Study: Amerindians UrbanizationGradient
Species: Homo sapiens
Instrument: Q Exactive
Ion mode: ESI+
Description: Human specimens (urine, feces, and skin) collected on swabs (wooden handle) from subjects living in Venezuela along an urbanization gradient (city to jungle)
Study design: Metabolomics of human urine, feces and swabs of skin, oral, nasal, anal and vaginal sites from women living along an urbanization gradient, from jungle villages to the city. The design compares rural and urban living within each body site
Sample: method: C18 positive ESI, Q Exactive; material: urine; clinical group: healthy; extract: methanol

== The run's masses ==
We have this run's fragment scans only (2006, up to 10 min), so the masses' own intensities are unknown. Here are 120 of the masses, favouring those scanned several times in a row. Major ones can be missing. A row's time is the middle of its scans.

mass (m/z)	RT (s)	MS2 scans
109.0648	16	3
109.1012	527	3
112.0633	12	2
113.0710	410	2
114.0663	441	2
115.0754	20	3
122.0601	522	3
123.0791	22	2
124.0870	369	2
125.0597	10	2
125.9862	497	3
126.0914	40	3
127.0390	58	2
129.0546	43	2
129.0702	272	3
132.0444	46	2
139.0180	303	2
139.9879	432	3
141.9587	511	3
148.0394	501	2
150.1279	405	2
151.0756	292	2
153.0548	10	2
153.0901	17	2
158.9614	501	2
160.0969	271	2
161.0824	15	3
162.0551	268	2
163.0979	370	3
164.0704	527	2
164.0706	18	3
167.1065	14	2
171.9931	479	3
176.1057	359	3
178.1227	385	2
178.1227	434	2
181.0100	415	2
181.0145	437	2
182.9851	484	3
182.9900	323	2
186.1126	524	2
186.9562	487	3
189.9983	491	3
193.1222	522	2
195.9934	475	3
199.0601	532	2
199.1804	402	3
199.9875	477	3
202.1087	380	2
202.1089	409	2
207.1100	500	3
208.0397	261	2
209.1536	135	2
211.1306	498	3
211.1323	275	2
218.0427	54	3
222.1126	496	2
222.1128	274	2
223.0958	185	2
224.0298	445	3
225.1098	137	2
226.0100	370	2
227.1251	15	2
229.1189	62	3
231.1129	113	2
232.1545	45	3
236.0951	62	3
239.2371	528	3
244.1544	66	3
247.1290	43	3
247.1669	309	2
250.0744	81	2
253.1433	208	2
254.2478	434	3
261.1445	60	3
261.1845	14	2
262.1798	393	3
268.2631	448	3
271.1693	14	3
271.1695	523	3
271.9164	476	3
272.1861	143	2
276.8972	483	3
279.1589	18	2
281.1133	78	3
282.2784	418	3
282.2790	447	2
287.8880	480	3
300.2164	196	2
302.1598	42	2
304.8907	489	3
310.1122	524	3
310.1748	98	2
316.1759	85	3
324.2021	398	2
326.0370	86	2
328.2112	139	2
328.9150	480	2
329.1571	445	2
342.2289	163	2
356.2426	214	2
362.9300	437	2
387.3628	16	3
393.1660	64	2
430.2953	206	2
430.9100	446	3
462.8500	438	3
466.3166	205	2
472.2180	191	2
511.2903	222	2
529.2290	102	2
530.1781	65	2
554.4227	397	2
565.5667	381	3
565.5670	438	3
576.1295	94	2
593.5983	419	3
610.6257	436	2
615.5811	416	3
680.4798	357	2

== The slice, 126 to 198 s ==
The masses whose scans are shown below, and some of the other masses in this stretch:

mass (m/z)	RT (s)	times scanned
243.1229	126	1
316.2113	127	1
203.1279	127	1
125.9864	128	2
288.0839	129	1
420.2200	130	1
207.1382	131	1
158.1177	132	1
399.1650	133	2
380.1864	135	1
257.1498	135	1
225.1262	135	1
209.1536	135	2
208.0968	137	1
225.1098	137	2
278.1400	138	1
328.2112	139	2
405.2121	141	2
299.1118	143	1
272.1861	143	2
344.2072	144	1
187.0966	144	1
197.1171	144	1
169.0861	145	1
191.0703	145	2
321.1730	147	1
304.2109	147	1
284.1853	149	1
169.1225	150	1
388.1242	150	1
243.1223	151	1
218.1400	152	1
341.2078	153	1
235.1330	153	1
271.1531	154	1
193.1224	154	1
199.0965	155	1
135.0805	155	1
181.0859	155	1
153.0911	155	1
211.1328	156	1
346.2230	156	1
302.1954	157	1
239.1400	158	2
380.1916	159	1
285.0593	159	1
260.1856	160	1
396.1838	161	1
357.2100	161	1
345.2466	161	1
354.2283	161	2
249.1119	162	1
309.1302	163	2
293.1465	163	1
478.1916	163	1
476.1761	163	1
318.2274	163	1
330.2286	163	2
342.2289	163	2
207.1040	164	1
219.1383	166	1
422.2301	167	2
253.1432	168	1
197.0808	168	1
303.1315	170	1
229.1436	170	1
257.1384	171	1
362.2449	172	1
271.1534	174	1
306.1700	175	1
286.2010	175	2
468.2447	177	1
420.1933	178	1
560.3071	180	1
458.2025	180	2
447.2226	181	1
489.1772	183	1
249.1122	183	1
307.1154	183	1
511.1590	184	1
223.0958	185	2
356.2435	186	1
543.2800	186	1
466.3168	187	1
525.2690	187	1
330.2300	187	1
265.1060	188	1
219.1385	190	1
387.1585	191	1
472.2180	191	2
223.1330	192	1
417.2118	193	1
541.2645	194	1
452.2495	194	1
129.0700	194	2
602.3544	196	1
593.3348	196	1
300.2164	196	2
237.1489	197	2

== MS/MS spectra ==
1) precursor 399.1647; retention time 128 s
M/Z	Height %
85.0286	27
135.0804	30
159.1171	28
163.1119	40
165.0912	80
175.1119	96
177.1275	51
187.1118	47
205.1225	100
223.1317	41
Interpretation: Tentative composition C19H27O9+. (p = 0.52).
Peaks: 85.0286: C4H5O2+; 135.0804: C9H11O+; 159.1171: C12H15+; 163.1119: C11H15O+; 165.0912: C10H13O2+; 175.1119: C12H15O+; 177.1275: C12H17O+; 187.1118: C13H15O+; 205.1225: C13H17O2+ (loss of C6H10O7)

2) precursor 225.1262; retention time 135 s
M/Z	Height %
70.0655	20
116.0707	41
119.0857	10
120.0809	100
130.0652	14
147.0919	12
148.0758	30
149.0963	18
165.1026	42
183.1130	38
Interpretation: By mass alone: 149.0963 C10H13O+, 119.0857 C9H11+.

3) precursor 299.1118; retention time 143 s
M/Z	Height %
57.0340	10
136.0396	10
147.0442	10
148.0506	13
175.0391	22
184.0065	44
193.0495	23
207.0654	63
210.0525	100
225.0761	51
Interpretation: Ion C14H19O7+, likely [M+H]+ of C14H18O7; structure open. (p = 0.83).
Peaks: 57.0340: C3H5O+; 147.0442: C9H7O2+ (loss of C5H12O5); 193.0495: C10H9O4+ (loss of C4H10O3); 207.0654: C11H11O4+ (loss of C3H8O3); 210.0525: C10H10O5+•; 225.0761: C11H13O5+ (loss of C3H6O2)
Possible structures for C14H18O7 [M+H]+ (probability): COc1cc(C=CC(=O)O)cc(OC)c1OCC(O)CO (in silico), p=5%; COc1cc(C=CC(=O)O)cc(OC)c1OC(CO)CO (in silico), p=5%; none of these, p=90%

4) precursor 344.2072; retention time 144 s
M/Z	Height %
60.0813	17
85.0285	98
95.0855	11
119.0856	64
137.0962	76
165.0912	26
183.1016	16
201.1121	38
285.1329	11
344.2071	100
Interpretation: [M+H]+ of CAR 10:2;O2, C17H29NO6 (rule-based lipid annotation).
Peaks: 60.0813: C3H10N+; 85.0285: C4H5O2+; 95.0855: C7H11+; 119.0856: C9H11+; 137.0962: C9H13O+; 165.0912: C10H13O2+ (loss of C7H17NO4); 183.1016: C10H15O3+ (loss of C7H15NO3); 201.1121: C10H17O4+ (loss of C7H13NO2); 285.1329: C14H21O6+ (loss of C3H9N); 344.2071: C17H30NO6+ (precursor)

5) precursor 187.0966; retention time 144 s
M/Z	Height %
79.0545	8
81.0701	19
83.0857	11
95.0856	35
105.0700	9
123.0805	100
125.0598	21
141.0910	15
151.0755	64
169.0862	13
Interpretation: Ion C9H15O4+, likely [M+H]+ of C9H14O4; structure open. (p = 0.89).
Peaks: 79.0545: C6H7+ (loss of C3H8O4); 81.0701: C6H9+ (loss of C3H6O4); 83.0857: C6H11+ (loss of C3H4O4); 95.0856: C7H11+ (loss of C2H4O4); 105.0700: C8H9+; 123.0805: C8H11O+ (loss of CH2O2 + H2O); 125.0598: C7H9O2+ (loss of C2H6O2); 141.0910: C8H13O2+ (loss of CH2O2); 151.0755: C9H11O2+ (loss of 2 H2O); 169.0862: C9H13O3+ (loss of H2O)

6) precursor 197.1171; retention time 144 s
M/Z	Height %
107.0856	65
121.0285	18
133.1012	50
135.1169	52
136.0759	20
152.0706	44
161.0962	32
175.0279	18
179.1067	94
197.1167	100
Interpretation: Formula C11H16O3, ion [M+H]+. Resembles Loliolide (CC1(C)CC(O)CC2(C)OC(=O)C=C12) but not peak for peak; possibly an isomer. Belongs to Organoheterocyclic compounds > Benzofurans.
Peaks: 107.0856: C8H11+ (loss of C3H6O3); 133.1012: C10H13+ (loss of CH2O2 + H2O); 135.1169: C10H15+ (loss of CH2O3); 161.0962: C11H13O+ (loss of 2 H2O); 179.1067: C11H15O2+ (loss of H2O); 197.1167: C11H17O3+ (precursor)

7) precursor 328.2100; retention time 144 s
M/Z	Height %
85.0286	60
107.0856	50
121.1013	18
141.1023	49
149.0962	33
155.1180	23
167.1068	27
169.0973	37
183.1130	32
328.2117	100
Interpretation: [M+H]+ of CAR 10:2;O, C17H29NO5 (rule-based lipid annotation).
Peaks: 85.0286: C4H5O2+; 107.0856: C8H11+; 121.1013: C9H13+; 149.0962: C10H13O+ (loss of C7H17NO4); 167.1068: C10H15O2+ (loss of C7H15NO3); 328.2117: C17H30NO5+ (precursor)

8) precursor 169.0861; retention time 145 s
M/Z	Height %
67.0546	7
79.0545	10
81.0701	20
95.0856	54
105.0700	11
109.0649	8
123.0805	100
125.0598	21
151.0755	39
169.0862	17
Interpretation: Elutes with scan 5, and together they fit one molecule, C9H14O4, as [M+H]+ there and [M+H-H2O]+ here. So this ion is probably C9H13O3+.
Peaks: 67.0546: C5H7+ (loss of C4H6O3); 79.0545: C6H7+ (loss of C3H6O3); 81.0701: C6H9+ (loss of C3H4O3); 95.0856: C7H11+ (loss of C2H2O3); 105.0700: C8H9+ (loss of CH2O2 + H2O); 109.0649: C7H9O+ (loss of C2H4O2); 123.0805: C8H11O+ (loss of CH2O2); 125.0598: C7H9O2+ (loss of C2H4O); 151.0755: C9H11O2+ (loss of H2O); 169.0862: C9H13O3+ (precursor)

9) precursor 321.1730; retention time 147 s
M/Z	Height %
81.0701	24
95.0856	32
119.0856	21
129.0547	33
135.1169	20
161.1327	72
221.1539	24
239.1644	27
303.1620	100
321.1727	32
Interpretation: Candidate ion formulas, none certain: C15H29O5S+, score 0.54. Top candidate: [M+H]+ of C15H28O5S. Under C15H29O5S+: assigned ions: 303.1620 C15H27O4S+, 239.1644 C14H23O3+, 221.1539 C14H21O2+, 161.1327 C12H17+, 135.1169 C10H15+, 129.0547 C6H9O3+, 119.0856 C9H11+, 95.0856 C7H11+, 81.0701 C6H9+. Mass differences fit H2O to 303.1620.

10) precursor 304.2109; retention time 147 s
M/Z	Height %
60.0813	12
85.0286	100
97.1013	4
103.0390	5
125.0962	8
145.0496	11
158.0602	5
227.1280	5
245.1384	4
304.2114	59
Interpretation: Fragments are those of a acylcarnitine. Mass fits CAR 8:0;O, C15H29NO5, as [M+H]+.
Peaks: 60.0813: C3H10N+; 85.0286: C4H5O2+; 97.1013: C7H13+; 103.0390: C4H7O3+; 125.0962: C8H13O+ (loss of C7H17NO4); 145.0496: C6H9O4+ (loss of C9H21NO); 227.1280: C12H19O4+; 245.1384: C12H21O5+ (loss of C3H9N); 304.2114: C15H30NO5+ (precursor)

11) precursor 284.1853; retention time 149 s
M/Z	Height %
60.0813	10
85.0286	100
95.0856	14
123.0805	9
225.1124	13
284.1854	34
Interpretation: Level 3: CAR 8:2 | C15H25NO4 | [M+H]+. Double-bond position and branching are not determined.
Peaks: 60.0813: C3H10N+; 85.0286: C4H5O2+ (loss of C11H21NO2); 95.0856: C7H11+ (loss of C8H15NO4); 123.0805: C8H11O+ (loss of C7H15NO3); 225.1124: C12H17O4+ (loss of C3H9N); 284.1854: C15H26NO4+ (precursor)

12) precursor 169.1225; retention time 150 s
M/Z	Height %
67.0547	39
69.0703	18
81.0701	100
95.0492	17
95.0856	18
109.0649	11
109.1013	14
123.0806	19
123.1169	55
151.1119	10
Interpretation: The ion is C10H17O2+. (p = 1.00).
Peaks: 67.0547: C5H7+ (loss of C5H10O2); 69.0703: C5H9+ (loss of C5H8O2); 81.0701: C6H9+ (loss of C4H8O2); 95.0492: C6H7O+ (loss of C4H10O); 95.0856: C7H11+ (loss of C3H6O2); 109.0649: C7H9O+ (loss of C3H8O); 109.1013: C8H13+ (loss of C2H4O2); 123.0806: C8H11O+ (loss of C2H6O); 123.1169: C9H15+ (loss of CH2O2); 151.1119: C10H15O+ (loss of H2O)

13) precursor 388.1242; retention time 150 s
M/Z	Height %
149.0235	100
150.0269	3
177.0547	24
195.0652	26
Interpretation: Tentatively CCOC(=O)c1ccccc1C(=O)OC1OC(C(=O)O)C(O)C(O)C1O or a related isomer (C16H18O10, [M+NH4]+). (p = 0.69). Class: Organooxygen compounds.
Peaks: 149.0235: C8H5O3+; 177.0547: C10H9O3+; 195.0652: C10H11O4+ (loss of C6H11NO6)

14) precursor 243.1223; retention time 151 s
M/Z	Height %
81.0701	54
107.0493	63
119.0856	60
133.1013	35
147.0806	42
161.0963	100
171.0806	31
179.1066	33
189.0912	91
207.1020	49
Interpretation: Best formula C12H18O5 as [M+H]+; not identified further.
Peaks: 81.0701: C6H9+ (loss of C6H10O5); 107.0493: C7H7O+ (loss of C5H12O4); 119.0856: C9H11+ (loss of C3H8O5); 133.1013: C10H13+ (loss of C2H6O5); 147.0806: C10H11O+; 161.0963: C11H13O+; 171.0806: C12H11O+; 179.1066: C11H15O2+ (loss of CH2O2 + H2O); 189.0912: C12H13O2+ (loss of 3 H2O); 207.1020: C12H15O3+ (loss of 2 H2O)

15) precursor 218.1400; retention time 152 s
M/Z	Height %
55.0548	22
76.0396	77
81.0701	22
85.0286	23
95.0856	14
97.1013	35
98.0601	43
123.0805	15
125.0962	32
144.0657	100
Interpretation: The ion is C10H20NO4+. (p = 0.94). Class: Carboxylic acids and derivatives. A better scan would help confirm this.
Peaks: 55.0548: C4H7+ (loss of C6H13NO4); 76.0396: C2H6NO2+ (loss of C8H14O2); 81.0701: C6H9+ (loss of C4H11NO4); 85.0286: C4H5O2+ (loss of C6H15NO2); 95.0856: C7H11+ (loss of C3H9NO4); 97.1013: C7H13+ (loss of C3H7NO4); 98.0601: C5H8NO+ (loss of C5H12O3); 123.0805: C8H11O+; 125.0962: C8H13O+ (loss of C2H7NO3); 144.0657: C6H10NO3+ (loss of C4H10O)

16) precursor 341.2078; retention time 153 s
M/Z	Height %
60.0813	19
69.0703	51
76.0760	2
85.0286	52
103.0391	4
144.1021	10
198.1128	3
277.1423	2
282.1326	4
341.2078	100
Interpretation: Tentative composition C17H29N2O5+. A better scan would help confirm this. (p = 0.71).
Peaks: 60.0813: C3H10N+; 69.0703: C5H9+; 76.0760: C3H10NO+; 85.0286: C4H5O2+; 103.0391: C4H7O3+; 144.1021: C7H14NO2+ (loss of C10H15NO3); 198.1128: C10H16NO3+ (loss of C7H13NO2); 277.1423: C16H21O4+; 282.1326: C14H20NO5+ (loss of C3H9N); 341.2078: C17H29N2O5+ (precursor)

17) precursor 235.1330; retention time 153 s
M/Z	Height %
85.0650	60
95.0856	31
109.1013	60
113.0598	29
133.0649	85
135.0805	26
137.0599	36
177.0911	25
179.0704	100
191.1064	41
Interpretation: The ion is C14H19O3+. (p = 0.99).
Peaks: 85.0650: C5H9O+ (loss of C9H10O2); 95.0856: C7H11+ (loss of C7H8O3); 109.1013: C8H13+ (loss of C6H6O3); 113.0598: C6H9O2+ (loss of C8H10O); 133.0649: C9H9O+ (loss of C5H10O2); 135.0805: C9H11O+ (loss of C5H8O2); 137.0599: C8H9O2+ (loss of C6H10O); 177.0911: C11H13O2+ (loss of C3H6O); 179.0704: C10H11O3+ (loss of C4H8); 191.1064: C12H15O2+ (loss of C2H4O)

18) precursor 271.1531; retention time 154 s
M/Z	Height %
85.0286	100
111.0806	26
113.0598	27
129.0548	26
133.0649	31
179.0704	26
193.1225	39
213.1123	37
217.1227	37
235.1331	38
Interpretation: The ion is C14H23O5+. This ion alone may not settle the call. (p = 0.97).
Peaks: 85.0286: C4H5O2+ (loss of C10H18O3); 111.0806: C7H11O+ (loss of C7H12O4); 113.0598: C6H9O2+ (loss of C8H14O3); 129.0548: C6H9O3+ (loss of C8H14O2); 133.0649: C9H9O+; 193.1225: C12H17O2+ (loss of C2H6O3); 213.1123: C11H17O4+ (loss of C3H6O); 217.1227: C14H17O2+ (loss of 3 H2O); 235.1331: C14H19O3+ (loss of 2 H2O)

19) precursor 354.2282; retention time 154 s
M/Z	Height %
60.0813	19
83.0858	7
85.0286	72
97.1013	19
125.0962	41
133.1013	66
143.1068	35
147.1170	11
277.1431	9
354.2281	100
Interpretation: Level 3: CAR 12:3;O | C19H31NO5 | [M+H]+.
Peaks: 60.0813: C3H10N+; 83.0858: C6H11+; 85.0286: C4H5O2+; 97.1013: C7H13+; 125.0962: C8H13O+; 133.1013: C10H13+; 143.1068: C8H15O2+; 147.1170: C11H15+; 277.1431: C16H21O4+; 354.2281: C19H32NO5+ (precursor)

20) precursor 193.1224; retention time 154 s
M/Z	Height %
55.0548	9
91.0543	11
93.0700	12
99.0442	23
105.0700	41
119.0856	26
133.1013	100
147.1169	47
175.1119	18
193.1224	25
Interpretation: The ion is C12H17O2+. (p = 1.00).
Peaks: 55.0548: C4H7+ (loss of C8H10O2); 91.0543: C7H7+ (loss of C5H10O2); 93.0700: C7H9+ (loss of C5H8O2); 99.0442: C5H7O2+ (loss of C7H10); 105.0700: C8H9+ (loss of C4H8O2); 119.0856: C9H11+ (loss of C3H6O2); 133.1013: C10H13+ (loss of C2H4O2); 147.1169: C11H15+ (loss of CH2O2); 175.1119: C12H15O+ (loss of H2O); 193.1224: C12H17O2+ (precursor)

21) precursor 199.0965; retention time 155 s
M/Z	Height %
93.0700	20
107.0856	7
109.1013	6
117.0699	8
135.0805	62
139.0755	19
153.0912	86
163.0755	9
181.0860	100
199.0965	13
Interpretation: Ion C10H15O4+, likely [M+H]+ of C10H14O4; structure open. (p = 0.98).
Peaks: 93.0700: C7H9+ (loss of C3H6O4); 107.0856: C8H11+ (loss of C2H4O4); 109.1013: C8H13+ (loss of C2H2O4); 117.0699: C9H9+; 135.0805: C9H11O+ (loss of CH2O2 + H2O); 139.0755: C8H11O2+ (loss of C2H4O2); 153.0912: C9H13O2+ (loss of CH2O2); 163.0755: C10H11O2+ (loss of 2 H2O); 181.0860: C10H13O3+ (loss of H2O); 199.0965: C10H15O4+ (precursor)

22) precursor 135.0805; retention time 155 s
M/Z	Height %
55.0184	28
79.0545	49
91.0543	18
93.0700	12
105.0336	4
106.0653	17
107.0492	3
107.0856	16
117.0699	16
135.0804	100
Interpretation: The ion is C9H11O+. (p = 1.00).
Peaks: 55.0184: C3H3O+ (loss of C6H8); 79.0545: C6H7+ (loss of C3H4O); 91.0543: C7H7+ (loss of C2H4O); 93.0700: C7H9+ (loss of C2H2O); 105.0336: C7H5O+ (loss of C2H6); 107.0492: C7H7O+ (loss of C2H4); 107.0856: C8H11+ (loss of CO); 117.0699: C9H9+ (loss of H2O); 135.0804: C9H11O+ (precursor)

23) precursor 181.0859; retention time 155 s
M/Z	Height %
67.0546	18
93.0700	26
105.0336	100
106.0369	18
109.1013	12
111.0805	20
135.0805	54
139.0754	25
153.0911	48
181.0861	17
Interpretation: The ion is C10H13O3+. (p = 1.00).
Peaks: 67.0546: C5H7+ (loss of C5H6O3); 93.0700: C7H9+ (loss of C3H4O3); 105.0336: C7H5O+ (loss of C3H8O2); 109.1013: C8H13+ (loss of C2O3); 111.0805: C7H11O+ (loss of C3H2O2); 135.0805: C9H11O+ (loss of CH2O2); 139.0754: C8H11O2+ (loss of C2H2O); 153.0911: C9H13O2+ (loss of CO); 181.0861: C10H13O3+ (precursor)

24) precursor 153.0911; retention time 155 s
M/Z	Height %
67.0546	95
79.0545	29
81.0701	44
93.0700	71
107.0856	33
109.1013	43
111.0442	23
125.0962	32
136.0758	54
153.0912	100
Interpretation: The ion is C9H13O2+. (p = 1.00).
Peaks: 67.0546: C5H7+ (loss of C4H6O2); 79.0545: C6H7+ (loss of C3H6O2); 81.0701: C6H9+ (loss of C3H4O2); 93.0700: C7H9+ (loss of C2H4O2); 107.0856: C8H11+ (loss of CH2O2); 109.1013: C8H13+ (loss of CO2); 111.0442: C6H7O2+ (loss of C3H6); 125.0962: C8H13O+ (loss of CO); 153.0912: C9H13O2+ (precursor)

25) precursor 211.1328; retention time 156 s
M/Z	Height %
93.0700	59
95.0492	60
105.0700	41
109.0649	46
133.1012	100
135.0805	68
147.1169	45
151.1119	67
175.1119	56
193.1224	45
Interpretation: Ion C12H19O3+, likely [M+H]+ of C12H18O3; structure open. (p = 0.72).
Peaks: 93.0700: C7H9+ (loss of C5H10O3); 95.0492: C6H7O+ (loss of C6H12O2); 105.0700: C8H9+ (loss of C4H10O3); 109.0649: C7H9O+ (loss of C5H10O2); 133.1012: C10H13+ (loss of C2H6O3); 135.0805: C9H11O+ (loss of C3H8O2); 147.1169: C11H15+ (loss of CH2O2 + H2O); 151.1119: C10H15O+ (loss of C2H4O2); 175.1119: C12H15O+ (loss of 2 H2O); 193.1224: C12H17O2+ (loss of H2O)

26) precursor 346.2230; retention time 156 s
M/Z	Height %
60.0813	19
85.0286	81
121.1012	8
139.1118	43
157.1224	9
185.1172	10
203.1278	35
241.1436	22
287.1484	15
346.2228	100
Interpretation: Lipid: CAR 10:1;O2 (C17H31NO6, [M+H]+).
Peaks: 60.0813: C3H10N+; 85.0286: C4H5O2+; 121.1012: C9H13+; 139.1118: C9H15O+; 157.1224: C9H17O2+ (loss of C8H15NO4); 185.1172: C10H17O3+ (loss of C7H15NO3); 203.1278: C10H19O4+ (loss of C7H13NO2); 241.1436: C13H21O4+ (loss of C4H11NO2); 287.1484: C14H23O6+ (loss of C3H9N); 346.2228: C17H32NO6+ (precursor)

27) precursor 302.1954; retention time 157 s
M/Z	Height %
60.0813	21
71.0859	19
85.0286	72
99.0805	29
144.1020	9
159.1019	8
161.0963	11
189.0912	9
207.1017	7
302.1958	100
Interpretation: Fragments are those of a acylcarnitine. Mass fits CAR 8:1;O, C15H27NO5, as [M+H]+.
Peaks: 60.0813: C3H10N+; 71.0859: C5H11+; 85.0286: C4H5O2+; 99.0805: C6H11O+; 144.1020: C7H14NO2+ (loss of C8H14O3); 159.1019: C8H15O3+ (loss of C7H13NO2); 161.0963: C11H13O+; 189.0912: C12H13O2+; 207.1017: C12H15O3+; 302.1958: C15H28NO5+ (precursor)

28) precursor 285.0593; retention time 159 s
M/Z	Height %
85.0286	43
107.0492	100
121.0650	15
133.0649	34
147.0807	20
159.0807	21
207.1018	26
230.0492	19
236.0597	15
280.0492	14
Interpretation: Candidate ion formulas, none certain: C12H13O8+, score 0.12. By mass alone: 121.0650 C8H9O+, 85.0286 C4H5O2+.

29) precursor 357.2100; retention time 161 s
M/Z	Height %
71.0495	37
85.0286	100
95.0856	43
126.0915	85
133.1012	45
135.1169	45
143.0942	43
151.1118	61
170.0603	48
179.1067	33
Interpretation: By mass alone: 135.1169 C10H15+, 133.1012 C10H13+, 126.0915 C7H12NO+, 95.0856 C7H11+, 85.0286 C4H5O2+, 71.0495 C4H7O+.

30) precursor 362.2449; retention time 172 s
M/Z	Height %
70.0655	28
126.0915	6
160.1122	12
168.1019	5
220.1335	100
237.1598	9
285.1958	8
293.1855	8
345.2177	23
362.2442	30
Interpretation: Tentative composition C20H32N3O3+. A better scan would help confirm this. (p = 0.66).
Peaks: 70.0655: C4H8N+; 126.0915: C7H12NO+; 160.1122: C11H14N+; 168.1019: C9H14NO2+ (loss of C11H18N2O); 220.1335: C13H18NO2+ (loss of C7H14N2O); 237.1598: C13H21N2O2+ (loss of C7H11NO); 285.1958: C18H25N2O+ (loss of C2H7NO2); 293.1855: C16H25N2O3+ (loss of C4H7N); 345.2177: C20H29N2O3+ (loss of NH3); 362.2442: C20H32N3O3+ (precursor)

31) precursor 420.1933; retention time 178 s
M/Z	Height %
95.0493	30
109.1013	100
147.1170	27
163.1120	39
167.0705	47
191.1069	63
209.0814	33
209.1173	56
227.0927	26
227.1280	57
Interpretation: Candidate ion formulas, none certain: C21H27FN3O5+, score 0.09. By mass alone: 163.1120 C11H15O+, 147.1170 C11H15+, 109.1013 C8H13+, 95.0493 C6H7O+.

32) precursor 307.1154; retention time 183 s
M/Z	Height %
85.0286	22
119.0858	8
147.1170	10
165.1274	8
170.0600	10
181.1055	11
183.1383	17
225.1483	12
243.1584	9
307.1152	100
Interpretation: Tentative composition C14H20NaO6+. (p = 0.86).
Peaks: 85.0286: C4H5O2+; 119.0858: C9H11+ (loss of C5H9NaO6); 147.1170: C11H15+ (loss of C3H5NaO6); 165.1274: C11H17O+ (loss of C3H3NaO5); 183.1383: C11H19O2+ (loss of C3HNaO4); 307.1152: C14H20NaO6+ (precursor)

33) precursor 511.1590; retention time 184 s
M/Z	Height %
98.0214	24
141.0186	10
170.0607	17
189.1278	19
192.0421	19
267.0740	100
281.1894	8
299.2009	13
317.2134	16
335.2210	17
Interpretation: Tentative composition C26H24N4NaO6+. This ion alone may not settle the call. (p = 0.79).
Peaks: 98.0214: C2H5NNaO2+; 141.0186: C6H5O4+; 170.0607: C11H8NO+; 189.1278: C13H17O+; 192.0421: C11H7NNaO+

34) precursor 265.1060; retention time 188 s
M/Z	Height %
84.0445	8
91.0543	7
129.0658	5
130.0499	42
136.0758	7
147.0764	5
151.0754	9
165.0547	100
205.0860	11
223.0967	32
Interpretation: Ion C12H18NaO5+, likely [M+Na]+ of C12H18O5; structure open. A better scan would help confirm this. (p = 0.73).
Peaks: 91.0543: C7H7+ (loss of C5H11NaO5); 151.0754: C9H11O2+ (loss of C3H7NaO3); 165.0547: C9H9O3+; 205.0860: C12H13O3+; 223.0967: C12H15O4+

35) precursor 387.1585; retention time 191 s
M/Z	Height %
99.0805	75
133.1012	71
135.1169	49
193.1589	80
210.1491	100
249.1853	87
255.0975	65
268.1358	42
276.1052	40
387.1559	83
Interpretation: Candidate ion formulas, none certain: C17H27N2O6S+, score 0.62. Top candidate: [M+H]+ of C17H26N2O6S. Under C17H27N2O6S+: assigned product ions: 276.1052 C15H18NO2S+, 268.1358 C14H22NO2S+, 255.0975 C11H15N2O5+, 249.1853 C16H25O2+, 210.1491 C12H20NO2+, 193.1589 C13H21O+, 135.1169 C10H15+, 133.1012 C10H13+, 99.0805 C6H11O+.

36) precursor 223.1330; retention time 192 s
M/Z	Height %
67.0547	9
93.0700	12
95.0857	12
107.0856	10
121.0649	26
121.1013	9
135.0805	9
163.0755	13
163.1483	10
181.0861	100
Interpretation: Ion C13H19O3+, likely [M+H]+ of C13H18O3; structure open. (p = 0.77).
Peaks: 67.0547: C5H7+ (loss of C8H12O3); 93.0700: C7H9+ (loss of C6H10O3); 95.0857: C7H11+ (loss of C6H8O3); 107.0856: C8H11+ (loss of C5H8O3); 121.0649: C8H9O+ (loss of C5H10O2); 121.1013: C9H13+ (loss of C4H6O3); 135.0805: C9H11O+ (loss of C4H8O2); 163.0755: C10H11O2+ (loss of C3H8O); 181.0861: C10H13O3+ (loss of C3H6)

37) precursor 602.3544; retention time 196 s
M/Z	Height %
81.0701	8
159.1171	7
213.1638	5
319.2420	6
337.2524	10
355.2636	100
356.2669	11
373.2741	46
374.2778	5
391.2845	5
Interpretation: The ion is C30H52NO11+. Much of the strong signal is not assigned to this ion.

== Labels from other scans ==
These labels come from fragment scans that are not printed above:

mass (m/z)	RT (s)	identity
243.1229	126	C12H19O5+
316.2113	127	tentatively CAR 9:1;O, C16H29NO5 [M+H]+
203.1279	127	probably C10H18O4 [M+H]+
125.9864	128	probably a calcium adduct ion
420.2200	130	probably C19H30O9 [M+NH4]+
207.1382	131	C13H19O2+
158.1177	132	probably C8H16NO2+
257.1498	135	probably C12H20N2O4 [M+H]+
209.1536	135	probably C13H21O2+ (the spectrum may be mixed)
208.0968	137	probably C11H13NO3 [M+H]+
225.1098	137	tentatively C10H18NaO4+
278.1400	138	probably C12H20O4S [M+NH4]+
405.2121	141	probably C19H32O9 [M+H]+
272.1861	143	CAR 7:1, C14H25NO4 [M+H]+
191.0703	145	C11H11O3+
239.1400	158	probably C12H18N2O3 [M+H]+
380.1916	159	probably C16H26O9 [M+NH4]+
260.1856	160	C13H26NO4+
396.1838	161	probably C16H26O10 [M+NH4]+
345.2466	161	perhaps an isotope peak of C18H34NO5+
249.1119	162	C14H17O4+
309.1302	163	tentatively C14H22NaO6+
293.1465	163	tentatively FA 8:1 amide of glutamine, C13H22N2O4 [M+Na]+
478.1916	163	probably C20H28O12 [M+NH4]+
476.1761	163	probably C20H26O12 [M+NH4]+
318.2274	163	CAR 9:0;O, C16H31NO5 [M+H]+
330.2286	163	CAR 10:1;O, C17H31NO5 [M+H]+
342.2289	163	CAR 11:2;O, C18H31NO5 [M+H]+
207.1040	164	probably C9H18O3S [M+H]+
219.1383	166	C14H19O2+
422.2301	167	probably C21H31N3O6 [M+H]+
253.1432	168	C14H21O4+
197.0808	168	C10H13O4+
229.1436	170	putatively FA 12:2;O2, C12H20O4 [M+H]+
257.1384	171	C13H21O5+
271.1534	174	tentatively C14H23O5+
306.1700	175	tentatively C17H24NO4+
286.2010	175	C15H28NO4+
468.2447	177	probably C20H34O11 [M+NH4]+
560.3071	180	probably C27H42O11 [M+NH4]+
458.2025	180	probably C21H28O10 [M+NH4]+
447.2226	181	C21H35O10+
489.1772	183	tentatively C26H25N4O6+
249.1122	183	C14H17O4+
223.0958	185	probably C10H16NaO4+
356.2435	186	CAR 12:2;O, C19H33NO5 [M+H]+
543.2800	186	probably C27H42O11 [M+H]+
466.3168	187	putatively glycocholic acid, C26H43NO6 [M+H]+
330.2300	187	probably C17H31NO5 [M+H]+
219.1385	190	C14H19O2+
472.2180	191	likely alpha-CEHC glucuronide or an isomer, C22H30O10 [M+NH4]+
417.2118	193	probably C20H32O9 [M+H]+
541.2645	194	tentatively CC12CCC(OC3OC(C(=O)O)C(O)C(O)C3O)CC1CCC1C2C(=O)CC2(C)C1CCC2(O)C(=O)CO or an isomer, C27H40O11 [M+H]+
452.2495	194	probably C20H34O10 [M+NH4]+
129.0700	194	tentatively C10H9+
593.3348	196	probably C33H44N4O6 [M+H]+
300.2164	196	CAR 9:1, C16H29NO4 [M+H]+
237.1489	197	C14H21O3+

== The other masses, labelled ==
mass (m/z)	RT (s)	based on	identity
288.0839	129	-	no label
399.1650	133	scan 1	tentatively C19H27O9+
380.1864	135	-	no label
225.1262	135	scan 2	no label
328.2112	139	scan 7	CAR 10:2;O, C17H29NO5 [M+H]+
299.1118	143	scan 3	probably C14H18O7 [M+H]+
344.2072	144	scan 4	CAR 10:2;O2, C17H29NO6 [M+H]+
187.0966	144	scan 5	probably C9H14O4 [M+H]+
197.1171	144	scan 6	tentatively Loliolide or an isomer, C11H16O3 [M+H]+
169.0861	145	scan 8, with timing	probably [M+H-H2O]+ of the molecule that gives 187.0966 (C9H14O4)
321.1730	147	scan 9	no label
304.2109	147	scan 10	CAR 8:0;O, C15H29NO5 [M+H]+
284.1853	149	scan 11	CAR 8:2, C15H25NO4 [M+H]+
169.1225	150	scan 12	C10H17O2+
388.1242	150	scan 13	tentatively CCOC(=O)c1ccccc1C(=O)OC1OC(C(=O)O)C(O)C(O)C1O or an isomer, C16H18O10 [M+NH4]+
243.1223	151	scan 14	probably C12H18O5 [M+H]+
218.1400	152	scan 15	probably C10H20NO4+
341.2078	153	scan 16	tentatively C17H29N2O5+
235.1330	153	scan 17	C14H19O3+
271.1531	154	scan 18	probably C14H23O5+
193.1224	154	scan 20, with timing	probably [M+H-H2O]+ of the molecule that gives 211.1328 (C12H18O3)
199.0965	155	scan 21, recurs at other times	probably C10H14O4 [M+H]+ (perhaps background, or a peak's tail)
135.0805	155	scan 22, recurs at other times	C9H11O+ (perhaps background, or a peak's tail)
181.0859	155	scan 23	C10H13O3+
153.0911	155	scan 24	C9H13O2+
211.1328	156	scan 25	probably C12H18O3 [M+H]+
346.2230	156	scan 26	CAR 10:1;O2, C17H31NO6 [M+H]+
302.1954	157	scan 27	CAR 8:1;O, C15H27NO5 [M+H]+
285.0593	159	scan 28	no label
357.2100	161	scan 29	no label
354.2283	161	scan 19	CAR 12:3;O, C19H31NO5 [M+H]+
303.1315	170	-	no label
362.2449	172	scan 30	tentatively C20H32N3O3+
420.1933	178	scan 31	no label
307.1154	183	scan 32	tentatively C14H20NaO6+
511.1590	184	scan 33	tentatively C26H24N4NaO6+
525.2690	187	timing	probably [M+H-H2O]+ of the molecule that gives 543.2800 (C27H42O11)
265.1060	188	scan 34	probably C12H18O5 [M+Na]+
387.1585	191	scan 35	no label
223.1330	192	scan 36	probably C13H18O3 [M+H]+
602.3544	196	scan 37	probably C30H52NO11+ (the spectrum may be mixed)

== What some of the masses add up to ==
- At 144 s, 2 masses probably come from one molecule, C9H14O4: 187.0966 [M+H]+ and 169.0861 [M+H-H2O]+.
- At 156 s, 2 masses probably come from one molecule, C12H18O3: 211.1328 [M+H]+ and 193.1224 [M+H-H2O]+.
- At 186 s, 2 masses probably come from one molecule, C27H42O11: 543.2800 [M+H]+ and 525.2690 [M+H-H2O]+.